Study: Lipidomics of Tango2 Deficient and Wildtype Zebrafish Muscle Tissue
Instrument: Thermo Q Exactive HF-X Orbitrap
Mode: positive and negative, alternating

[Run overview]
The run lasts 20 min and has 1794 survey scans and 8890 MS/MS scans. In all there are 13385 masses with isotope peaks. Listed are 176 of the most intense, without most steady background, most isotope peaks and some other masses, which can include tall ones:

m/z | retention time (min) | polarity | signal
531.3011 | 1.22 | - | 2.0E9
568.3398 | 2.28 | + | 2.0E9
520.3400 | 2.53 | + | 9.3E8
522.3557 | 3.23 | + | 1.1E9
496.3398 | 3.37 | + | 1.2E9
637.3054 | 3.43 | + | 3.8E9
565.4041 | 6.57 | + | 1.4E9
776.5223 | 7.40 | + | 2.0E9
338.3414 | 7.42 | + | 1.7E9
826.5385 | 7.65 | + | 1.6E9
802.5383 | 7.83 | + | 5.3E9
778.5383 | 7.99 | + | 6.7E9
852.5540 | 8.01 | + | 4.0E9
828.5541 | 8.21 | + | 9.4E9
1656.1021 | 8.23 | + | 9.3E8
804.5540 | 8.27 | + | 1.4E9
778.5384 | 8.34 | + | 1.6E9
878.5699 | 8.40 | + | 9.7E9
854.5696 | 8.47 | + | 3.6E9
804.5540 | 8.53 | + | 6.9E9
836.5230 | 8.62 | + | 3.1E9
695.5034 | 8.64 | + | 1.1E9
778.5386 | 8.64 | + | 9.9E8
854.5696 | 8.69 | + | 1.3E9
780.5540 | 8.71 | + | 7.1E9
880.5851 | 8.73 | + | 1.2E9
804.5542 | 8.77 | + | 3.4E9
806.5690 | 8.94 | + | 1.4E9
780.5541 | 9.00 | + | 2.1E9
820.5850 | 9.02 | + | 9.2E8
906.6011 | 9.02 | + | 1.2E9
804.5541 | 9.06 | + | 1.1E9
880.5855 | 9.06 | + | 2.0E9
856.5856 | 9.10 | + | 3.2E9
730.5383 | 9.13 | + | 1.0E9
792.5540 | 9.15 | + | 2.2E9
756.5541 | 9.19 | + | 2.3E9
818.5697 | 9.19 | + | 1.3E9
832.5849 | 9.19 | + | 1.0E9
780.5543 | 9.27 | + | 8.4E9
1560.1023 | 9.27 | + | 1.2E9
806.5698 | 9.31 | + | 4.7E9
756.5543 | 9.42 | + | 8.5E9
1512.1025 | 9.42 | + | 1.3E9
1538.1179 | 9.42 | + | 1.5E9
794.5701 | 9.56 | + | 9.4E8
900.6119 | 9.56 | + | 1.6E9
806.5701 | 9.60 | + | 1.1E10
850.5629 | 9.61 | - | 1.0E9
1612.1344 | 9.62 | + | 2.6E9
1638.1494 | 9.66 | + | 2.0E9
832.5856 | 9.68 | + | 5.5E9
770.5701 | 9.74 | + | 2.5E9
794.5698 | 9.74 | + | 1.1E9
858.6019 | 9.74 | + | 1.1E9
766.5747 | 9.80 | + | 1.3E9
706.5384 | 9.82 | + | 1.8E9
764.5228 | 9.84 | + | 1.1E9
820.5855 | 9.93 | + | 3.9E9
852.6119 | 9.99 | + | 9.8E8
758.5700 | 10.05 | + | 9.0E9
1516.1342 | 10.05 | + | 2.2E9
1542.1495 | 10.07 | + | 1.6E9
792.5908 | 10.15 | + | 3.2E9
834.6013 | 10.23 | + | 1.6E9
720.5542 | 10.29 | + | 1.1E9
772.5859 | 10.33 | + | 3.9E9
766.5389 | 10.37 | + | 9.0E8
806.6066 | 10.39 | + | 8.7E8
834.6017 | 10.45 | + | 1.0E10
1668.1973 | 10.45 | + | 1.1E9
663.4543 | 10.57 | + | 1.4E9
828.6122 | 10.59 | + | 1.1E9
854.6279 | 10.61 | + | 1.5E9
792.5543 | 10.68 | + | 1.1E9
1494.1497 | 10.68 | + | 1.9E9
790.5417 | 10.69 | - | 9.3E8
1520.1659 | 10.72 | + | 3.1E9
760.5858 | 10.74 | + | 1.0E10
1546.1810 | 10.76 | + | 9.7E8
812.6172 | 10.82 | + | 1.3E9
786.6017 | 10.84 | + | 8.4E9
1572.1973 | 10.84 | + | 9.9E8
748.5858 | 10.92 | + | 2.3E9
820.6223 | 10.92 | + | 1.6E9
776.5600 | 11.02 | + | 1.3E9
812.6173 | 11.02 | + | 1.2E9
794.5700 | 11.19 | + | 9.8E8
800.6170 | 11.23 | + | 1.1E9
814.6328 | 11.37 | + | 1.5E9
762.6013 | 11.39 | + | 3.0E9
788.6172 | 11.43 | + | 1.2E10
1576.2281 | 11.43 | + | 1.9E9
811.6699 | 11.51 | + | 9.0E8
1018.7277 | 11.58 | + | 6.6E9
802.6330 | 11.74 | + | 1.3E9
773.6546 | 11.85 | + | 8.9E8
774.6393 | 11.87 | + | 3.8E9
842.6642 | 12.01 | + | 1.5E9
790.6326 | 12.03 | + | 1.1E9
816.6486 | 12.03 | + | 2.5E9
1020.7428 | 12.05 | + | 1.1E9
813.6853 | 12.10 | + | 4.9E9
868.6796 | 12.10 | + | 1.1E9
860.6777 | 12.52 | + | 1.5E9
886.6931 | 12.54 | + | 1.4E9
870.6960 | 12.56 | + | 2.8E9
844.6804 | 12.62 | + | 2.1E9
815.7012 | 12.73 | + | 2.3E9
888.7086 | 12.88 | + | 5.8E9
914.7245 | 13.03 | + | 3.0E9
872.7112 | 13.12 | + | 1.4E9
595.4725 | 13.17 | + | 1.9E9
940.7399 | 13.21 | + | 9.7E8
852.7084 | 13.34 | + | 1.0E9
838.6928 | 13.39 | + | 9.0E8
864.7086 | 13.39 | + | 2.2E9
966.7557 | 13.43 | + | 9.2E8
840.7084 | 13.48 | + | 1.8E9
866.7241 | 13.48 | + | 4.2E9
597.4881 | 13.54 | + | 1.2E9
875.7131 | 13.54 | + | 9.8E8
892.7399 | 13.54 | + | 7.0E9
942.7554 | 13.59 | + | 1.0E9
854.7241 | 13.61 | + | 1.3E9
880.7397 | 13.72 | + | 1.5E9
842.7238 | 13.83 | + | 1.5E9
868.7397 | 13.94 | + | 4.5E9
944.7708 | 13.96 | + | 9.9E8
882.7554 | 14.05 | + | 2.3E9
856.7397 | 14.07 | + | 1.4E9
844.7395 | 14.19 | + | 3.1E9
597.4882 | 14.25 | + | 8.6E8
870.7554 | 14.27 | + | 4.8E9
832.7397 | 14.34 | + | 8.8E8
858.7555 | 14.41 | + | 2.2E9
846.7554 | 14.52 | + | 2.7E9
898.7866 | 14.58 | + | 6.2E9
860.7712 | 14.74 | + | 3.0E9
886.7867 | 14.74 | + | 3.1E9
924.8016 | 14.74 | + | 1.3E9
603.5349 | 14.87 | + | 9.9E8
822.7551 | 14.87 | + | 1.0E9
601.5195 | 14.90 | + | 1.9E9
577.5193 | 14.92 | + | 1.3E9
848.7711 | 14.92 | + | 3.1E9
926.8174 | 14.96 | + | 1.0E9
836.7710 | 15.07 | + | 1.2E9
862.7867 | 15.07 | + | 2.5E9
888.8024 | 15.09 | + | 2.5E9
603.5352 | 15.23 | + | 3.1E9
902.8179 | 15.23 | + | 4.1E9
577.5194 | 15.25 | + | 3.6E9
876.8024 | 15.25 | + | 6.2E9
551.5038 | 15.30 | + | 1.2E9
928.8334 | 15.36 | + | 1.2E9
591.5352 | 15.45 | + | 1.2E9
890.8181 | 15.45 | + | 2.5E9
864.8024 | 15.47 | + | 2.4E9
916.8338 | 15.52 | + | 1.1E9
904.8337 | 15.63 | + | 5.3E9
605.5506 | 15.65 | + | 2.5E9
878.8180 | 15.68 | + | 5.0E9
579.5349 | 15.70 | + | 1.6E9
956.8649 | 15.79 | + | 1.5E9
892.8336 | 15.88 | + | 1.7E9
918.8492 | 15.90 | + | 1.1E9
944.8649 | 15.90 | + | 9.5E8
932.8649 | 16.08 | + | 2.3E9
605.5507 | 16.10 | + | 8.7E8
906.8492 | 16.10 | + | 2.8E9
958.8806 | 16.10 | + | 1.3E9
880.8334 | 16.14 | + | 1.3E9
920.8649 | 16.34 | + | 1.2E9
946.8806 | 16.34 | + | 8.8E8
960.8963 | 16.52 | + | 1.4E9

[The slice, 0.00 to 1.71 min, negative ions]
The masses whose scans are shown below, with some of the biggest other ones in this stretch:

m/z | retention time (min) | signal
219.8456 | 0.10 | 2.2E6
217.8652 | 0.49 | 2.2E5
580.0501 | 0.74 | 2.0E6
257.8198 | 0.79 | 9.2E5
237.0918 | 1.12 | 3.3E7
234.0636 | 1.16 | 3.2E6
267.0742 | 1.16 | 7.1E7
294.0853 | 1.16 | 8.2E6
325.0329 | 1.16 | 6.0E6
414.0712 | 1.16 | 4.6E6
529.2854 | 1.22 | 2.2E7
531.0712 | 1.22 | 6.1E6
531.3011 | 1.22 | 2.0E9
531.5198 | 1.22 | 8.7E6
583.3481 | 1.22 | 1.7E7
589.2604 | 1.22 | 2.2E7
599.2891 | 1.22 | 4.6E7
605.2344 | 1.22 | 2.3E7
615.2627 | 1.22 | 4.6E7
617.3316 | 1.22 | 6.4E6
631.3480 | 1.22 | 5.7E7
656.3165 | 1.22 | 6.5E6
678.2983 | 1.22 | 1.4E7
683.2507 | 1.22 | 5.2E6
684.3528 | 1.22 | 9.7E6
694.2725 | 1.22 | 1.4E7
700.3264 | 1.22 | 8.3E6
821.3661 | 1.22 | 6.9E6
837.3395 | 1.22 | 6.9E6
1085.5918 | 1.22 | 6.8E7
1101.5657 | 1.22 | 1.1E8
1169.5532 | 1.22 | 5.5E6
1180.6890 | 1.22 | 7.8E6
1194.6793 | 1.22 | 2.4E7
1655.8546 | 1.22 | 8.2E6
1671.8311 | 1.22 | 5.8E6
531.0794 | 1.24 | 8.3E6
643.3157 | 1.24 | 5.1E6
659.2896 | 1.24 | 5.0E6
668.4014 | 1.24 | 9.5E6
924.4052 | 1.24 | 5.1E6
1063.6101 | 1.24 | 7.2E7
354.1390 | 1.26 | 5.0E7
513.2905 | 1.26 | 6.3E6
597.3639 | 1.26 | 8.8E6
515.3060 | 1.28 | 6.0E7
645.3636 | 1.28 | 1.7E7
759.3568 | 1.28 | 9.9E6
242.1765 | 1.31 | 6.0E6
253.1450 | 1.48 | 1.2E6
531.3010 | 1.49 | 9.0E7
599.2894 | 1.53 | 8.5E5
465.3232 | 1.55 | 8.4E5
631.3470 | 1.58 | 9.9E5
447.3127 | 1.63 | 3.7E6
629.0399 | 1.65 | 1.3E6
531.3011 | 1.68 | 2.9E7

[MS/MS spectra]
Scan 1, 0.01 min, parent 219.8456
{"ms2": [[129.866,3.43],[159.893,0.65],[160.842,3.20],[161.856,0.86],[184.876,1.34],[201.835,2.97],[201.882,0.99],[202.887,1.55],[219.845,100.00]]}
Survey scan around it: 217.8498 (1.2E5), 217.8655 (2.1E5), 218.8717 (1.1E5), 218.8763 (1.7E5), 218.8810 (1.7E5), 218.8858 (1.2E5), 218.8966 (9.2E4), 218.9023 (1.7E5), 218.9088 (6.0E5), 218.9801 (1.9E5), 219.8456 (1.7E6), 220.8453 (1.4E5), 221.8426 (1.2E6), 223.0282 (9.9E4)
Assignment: Likely inorganic or metal-containing ion.

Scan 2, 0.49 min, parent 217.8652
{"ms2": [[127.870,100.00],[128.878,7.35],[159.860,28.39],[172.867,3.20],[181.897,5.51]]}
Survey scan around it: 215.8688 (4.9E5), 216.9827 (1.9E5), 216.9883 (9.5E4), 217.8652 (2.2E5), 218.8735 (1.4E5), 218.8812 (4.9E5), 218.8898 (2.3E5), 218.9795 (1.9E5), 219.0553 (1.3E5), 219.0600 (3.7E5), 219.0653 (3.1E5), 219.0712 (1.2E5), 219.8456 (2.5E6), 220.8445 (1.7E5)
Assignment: Likely inorganic or metal-containing ion.

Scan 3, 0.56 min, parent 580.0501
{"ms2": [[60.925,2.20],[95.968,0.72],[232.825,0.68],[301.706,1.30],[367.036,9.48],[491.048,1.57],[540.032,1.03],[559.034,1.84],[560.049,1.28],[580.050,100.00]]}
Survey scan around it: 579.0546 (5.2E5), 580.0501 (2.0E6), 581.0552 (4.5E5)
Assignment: Formula C21H14F3N7O8S ([M-H]-), rings plus double bonds: 17. No structure assigned.
Peaks:
  491.048 = C20H10F3N4O8- loss of CH3N3S
  540.032 = C19H11F3N6O8S-•
  560.049 = C21H12F2N7O8S- loss of HF
  580.050 = C21H13F3N7O8S- precursor

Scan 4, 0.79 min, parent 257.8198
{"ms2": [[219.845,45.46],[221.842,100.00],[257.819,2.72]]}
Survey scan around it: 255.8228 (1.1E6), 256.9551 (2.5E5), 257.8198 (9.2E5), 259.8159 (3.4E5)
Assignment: Likely inorganic or metal-containing ion. A better scan would help confirm this.

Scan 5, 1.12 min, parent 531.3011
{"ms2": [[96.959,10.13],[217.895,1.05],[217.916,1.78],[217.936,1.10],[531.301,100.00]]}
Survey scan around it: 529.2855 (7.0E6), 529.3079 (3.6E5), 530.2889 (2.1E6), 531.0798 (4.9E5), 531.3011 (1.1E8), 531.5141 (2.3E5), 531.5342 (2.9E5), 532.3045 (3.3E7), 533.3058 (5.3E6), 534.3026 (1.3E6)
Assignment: Best ion formula, uncertain: C27H47O8S-.

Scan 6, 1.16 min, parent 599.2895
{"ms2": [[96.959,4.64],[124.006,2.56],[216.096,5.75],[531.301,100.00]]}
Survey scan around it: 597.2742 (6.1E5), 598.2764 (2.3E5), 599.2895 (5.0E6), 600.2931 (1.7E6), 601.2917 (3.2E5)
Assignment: Elutes with scan 5, and together they fit one molecule, C27H48O8S, as [M-H]- there and [M-H+HCOONa]- here. Tentatively 5b-Cyprinol sulfate, CC(CCCC(CO)COS(=O)(=O)O)C1CCC2C3C(O)CC4CC(O)CCC4(C)C3CC(O)C12C or a related isomer (C27H48O8S, [M-H+HCOONa]-). This ion alone may not settle the call.

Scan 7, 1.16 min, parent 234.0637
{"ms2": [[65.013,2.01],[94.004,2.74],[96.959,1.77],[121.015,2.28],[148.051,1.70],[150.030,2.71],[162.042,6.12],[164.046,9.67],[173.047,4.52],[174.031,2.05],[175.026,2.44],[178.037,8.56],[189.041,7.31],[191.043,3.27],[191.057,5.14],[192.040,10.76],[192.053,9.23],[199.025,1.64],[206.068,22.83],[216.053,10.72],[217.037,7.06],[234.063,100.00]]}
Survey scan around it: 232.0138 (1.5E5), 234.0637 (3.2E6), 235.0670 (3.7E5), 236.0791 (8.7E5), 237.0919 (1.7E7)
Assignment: Losses from the precursor: C2H2O to 192.053. By mass alone: 173.047 C7H9O5-.

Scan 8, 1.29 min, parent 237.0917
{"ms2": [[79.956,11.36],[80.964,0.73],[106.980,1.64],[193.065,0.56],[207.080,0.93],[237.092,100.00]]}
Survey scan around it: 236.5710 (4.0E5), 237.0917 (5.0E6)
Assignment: The ion is C8H17N2O4S-. A better scan would help confirm this.

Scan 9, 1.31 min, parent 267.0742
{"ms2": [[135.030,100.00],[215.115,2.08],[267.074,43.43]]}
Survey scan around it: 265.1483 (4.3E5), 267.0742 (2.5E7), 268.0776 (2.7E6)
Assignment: Tentatively Inosine, O=c1nc[nH]c2c1ncn2C1OC(CO)C(O)C1O or a related isomer (C10H12N4O5, [M-H]-).
Peaks:
  135.030 = C4H7O5-
  267.074 = C10H11N4O5- precursor
Chance of each structure for C10H12N4O5 [M-H]-:
  Inosine, O=c1nc[nH]c2c1ncn2C1OC(CO)C(O)C1O (41%)
  Allopurinol riboside, OCC1OC(n2ncc3c(O)ncnc32)C(O)C1O (14%)
  O=c1c2[nH]cnc2ncn1C1OC(CO)C(O)C1O (3%)
  something else (42%)

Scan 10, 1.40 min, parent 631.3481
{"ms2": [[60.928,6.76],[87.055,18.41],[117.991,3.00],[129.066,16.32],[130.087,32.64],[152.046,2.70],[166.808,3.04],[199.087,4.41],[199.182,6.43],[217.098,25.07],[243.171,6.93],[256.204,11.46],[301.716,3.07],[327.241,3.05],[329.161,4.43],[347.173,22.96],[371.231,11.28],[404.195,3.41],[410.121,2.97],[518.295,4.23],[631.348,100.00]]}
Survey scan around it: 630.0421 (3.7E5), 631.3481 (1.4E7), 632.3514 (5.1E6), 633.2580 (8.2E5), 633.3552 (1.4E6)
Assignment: Best ion formula, uncertain: C31H47N6O8-.
Peaks:
  199.087 = C10H9N5-•
  217.098 = C10H11N5O-•
  256.204 = C13H26N3O2-
  327.241 = C16H31N4O3-
  329.161 = C16H25O7-
  371.231 = C17H31N4O5-
  404.195 = C19H26N5O5-
  631.348 = C31H47N6O8- precursor

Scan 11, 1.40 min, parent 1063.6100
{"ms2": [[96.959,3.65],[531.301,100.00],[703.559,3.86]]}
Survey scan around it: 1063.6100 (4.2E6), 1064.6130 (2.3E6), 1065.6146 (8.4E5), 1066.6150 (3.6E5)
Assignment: This mass peaks at the same time as that of scan 6, and together they fit one molecule, C27H48O8S, as [M-H+HCOONa]- there and [2M-H]- here. That would make the ion C54H95O16S2-.

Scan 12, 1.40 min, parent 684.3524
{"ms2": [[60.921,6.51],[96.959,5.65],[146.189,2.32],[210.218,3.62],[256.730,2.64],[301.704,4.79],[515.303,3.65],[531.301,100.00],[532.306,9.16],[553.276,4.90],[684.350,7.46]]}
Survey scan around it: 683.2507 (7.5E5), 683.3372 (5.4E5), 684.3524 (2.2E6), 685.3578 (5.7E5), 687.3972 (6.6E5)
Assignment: Ranked ion formulas (unconfirmed): C34H55NO11P- 0.48.

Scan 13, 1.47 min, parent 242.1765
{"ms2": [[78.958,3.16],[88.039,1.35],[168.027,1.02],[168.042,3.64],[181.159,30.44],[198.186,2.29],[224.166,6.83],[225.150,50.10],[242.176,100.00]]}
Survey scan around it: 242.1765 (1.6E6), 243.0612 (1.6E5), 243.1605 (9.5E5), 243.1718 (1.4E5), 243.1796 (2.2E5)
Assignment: Best ion formula, uncertain: C13H24NO3-. This spectrum alone may not be enough to confirm it.

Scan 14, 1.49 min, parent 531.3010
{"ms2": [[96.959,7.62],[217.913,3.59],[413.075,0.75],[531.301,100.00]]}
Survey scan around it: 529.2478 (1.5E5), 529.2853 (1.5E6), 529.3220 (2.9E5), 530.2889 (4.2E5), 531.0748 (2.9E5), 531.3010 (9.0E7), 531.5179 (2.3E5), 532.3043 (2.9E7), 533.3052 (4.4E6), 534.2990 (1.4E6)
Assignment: Best ion formula, uncertain: C27H47O8S-.

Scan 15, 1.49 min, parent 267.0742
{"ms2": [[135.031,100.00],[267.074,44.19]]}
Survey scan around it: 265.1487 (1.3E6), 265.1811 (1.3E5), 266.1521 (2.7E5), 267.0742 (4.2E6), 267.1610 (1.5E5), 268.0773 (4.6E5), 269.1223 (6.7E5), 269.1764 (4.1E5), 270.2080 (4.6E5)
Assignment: [M-H]- of C10H12N4O5, probably Inosine, O=c1nc[nH]c2c1ncn2C1OC(CO)C(O)C1O. A better scan would help confirm this.
Peaks:
  135.031 = C4H7O5-
  267.074 = C10H11N4O5- precursor
Chance of each structure for C10H12N4O5 [M-H]-:
  Inosine, O=c1nc[nH]c2c1ncn2C1OC(CO)C(O)C1O (73%)
  Allopurinol riboside, OCC1OC(n2ncc3c(O)ncnc32)C(O)C1O (6%)
  2-(hydroxymethyl)-5-(7H-purin-6-yloxy)oxolane-3,4-diol, OCC1OC(Oc2ncnc3nc[nH]c23)C(O)C1O (3%)
  something else (18%)

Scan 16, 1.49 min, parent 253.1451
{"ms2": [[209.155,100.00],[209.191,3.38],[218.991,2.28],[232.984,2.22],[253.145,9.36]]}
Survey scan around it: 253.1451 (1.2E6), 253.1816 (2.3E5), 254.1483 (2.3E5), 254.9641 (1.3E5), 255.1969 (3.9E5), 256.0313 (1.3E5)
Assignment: The ion is C14H21O4-. A better scan would help confirm this.

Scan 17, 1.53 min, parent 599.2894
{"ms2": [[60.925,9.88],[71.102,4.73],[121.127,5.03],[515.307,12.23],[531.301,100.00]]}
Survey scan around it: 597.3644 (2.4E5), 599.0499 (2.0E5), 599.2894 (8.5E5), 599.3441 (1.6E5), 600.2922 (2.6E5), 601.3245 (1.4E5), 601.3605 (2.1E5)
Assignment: Ranked ion formulas (unconfirmed): C30H47O10S- 0.31.

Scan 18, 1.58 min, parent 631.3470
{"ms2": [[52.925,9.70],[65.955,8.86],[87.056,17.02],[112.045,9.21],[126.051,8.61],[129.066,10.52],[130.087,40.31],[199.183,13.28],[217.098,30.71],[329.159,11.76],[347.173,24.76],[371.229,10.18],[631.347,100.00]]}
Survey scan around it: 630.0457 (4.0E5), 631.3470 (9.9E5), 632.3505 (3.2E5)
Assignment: Best ion formula, uncertain: C31H47N6O8-.
Peaks:
  199.183 = C11H23N2O-
  217.098 = C10H11N5O-•
  329.159 = C12H21N6O5-
  347.173 = C16H27O8-
  371.229 = C12H31N6O7-
  631.347 = C31H47N6O8- precursor

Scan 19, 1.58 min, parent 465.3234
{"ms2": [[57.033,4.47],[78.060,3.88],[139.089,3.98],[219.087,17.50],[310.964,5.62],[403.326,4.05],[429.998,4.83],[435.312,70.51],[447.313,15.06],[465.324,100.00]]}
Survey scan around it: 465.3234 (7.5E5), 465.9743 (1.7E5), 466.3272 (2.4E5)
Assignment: Best ion formula, uncertain: C27H45O6-.
Peaks:
  435.312 = C26H43O5- loss of CH2O
  447.313 = C27H43O5- loss of H2O
  465.324 = C27H45O6- precursor
Chance of each structure for C27H46O6 [M-H]-:
  CCC1C(O)C2C(CC(O)C3(C)C(C(C)CC(CO)C(=O)O)CCC23)C2(C)CCC(O)CC12 (22%)
  CC(CCCC(CO)C(=O)O)C1CCC2C3C(O)CC4CC(O)CCC4(C)C3CC(O)C12C (15%)
  CC(CCCC(CO)C(=O)O)C1CCC2C3CC(O)C4CC(O)CCC4(C)C3CC(O)C12C (11%)
  something else (52%)

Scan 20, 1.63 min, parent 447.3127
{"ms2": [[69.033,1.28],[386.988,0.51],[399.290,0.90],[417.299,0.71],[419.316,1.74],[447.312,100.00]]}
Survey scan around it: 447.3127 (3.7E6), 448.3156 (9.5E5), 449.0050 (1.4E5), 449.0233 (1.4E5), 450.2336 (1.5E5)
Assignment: Best ion formula, uncertain: C27H43O5-. This ion alone may not settle the call.

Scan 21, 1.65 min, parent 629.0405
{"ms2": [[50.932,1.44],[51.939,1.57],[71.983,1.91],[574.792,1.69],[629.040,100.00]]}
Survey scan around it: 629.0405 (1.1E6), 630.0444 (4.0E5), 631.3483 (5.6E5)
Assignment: Likely inorganic or metal-containing ion.

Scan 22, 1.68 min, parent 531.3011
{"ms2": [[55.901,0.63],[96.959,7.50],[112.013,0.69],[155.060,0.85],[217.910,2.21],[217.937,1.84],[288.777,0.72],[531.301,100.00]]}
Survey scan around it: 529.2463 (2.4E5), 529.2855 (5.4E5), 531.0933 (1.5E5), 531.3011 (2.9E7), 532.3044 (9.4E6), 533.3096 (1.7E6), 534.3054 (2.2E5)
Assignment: Best ion formula, uncertain: C27H47O8S-. A better scan would help confirm this.

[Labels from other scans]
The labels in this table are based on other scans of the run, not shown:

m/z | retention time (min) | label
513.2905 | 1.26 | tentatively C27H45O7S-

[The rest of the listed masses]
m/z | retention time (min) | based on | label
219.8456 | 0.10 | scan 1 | probably an inorganic or metal-containing ion
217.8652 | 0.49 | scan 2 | probably an inorganic or metal-containing ion
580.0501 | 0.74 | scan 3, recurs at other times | probably C21H14F3N7O8S [M-H]- (perhaps background, or a peak's tail)
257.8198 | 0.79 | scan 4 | probably an inorganic or metal-containing ion
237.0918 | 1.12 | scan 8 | probably C8H17N2O4S-
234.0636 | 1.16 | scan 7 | not assigned
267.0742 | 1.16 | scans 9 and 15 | likely Inosine, C10H12N4O5 [M-H]-
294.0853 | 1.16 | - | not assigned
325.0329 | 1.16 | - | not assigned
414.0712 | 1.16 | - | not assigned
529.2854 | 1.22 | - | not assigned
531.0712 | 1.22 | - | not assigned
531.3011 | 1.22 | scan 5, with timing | probably [M-H]- of the molecule that gives 599.2891 (tentatively 5b-Cyprinol sulfate or an isomer)
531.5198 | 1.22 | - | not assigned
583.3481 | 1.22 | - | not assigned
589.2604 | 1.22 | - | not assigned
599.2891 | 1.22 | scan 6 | tentatively 5b-Cyprinol sulfate or an isomer, C27H48O8S [M-H+HCOONa]-
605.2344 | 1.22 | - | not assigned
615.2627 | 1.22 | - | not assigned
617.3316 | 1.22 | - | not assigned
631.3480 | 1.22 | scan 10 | tentatively C31H47N6O8-
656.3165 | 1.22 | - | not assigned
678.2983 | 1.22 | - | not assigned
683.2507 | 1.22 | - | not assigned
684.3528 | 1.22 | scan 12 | not assigned
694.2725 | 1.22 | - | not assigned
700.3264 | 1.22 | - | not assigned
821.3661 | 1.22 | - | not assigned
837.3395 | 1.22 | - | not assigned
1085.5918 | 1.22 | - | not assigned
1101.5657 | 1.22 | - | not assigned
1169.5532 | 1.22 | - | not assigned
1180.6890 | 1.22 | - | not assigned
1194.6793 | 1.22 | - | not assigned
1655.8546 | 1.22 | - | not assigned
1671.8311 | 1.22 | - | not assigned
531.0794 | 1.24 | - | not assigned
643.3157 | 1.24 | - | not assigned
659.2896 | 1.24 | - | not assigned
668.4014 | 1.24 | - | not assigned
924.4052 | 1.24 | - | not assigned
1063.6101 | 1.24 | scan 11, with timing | probably [2M-H]- of the molecule that gives 599.2891 (tentatively 5b-Cyprinol sulfate or an isomer)
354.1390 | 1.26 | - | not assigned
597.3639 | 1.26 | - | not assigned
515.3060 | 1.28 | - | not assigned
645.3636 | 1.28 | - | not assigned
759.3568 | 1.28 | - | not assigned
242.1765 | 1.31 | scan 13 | tentatively C13H24NO3-
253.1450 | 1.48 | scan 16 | probably C14H21O4-
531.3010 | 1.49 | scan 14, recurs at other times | tentatively C27H47O8S- (perhaps background, or a peak's tail)
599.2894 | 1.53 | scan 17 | not assigned
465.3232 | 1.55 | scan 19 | tentatively C27H45O6-
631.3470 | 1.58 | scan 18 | tentatively C31H47N6O8-
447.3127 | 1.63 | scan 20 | tentatively C27H43O5-
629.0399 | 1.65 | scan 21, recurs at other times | probably an inorganic or metal-containing ion (perhaps background, or a peak's tail)
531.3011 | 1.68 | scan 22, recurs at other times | tentatively C27H47O8S- (perhaps background, or a peak's tail)

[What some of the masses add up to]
- At 1.22 min, 3 masses probably come from one molecule, tentatively 5b-Cyprinol sulfate or an isomer (C27H48O8S): 599.2891 [M-H+HCOONa]-, 531.3011 [M-H]- and 1063.6101 [2M-H]-.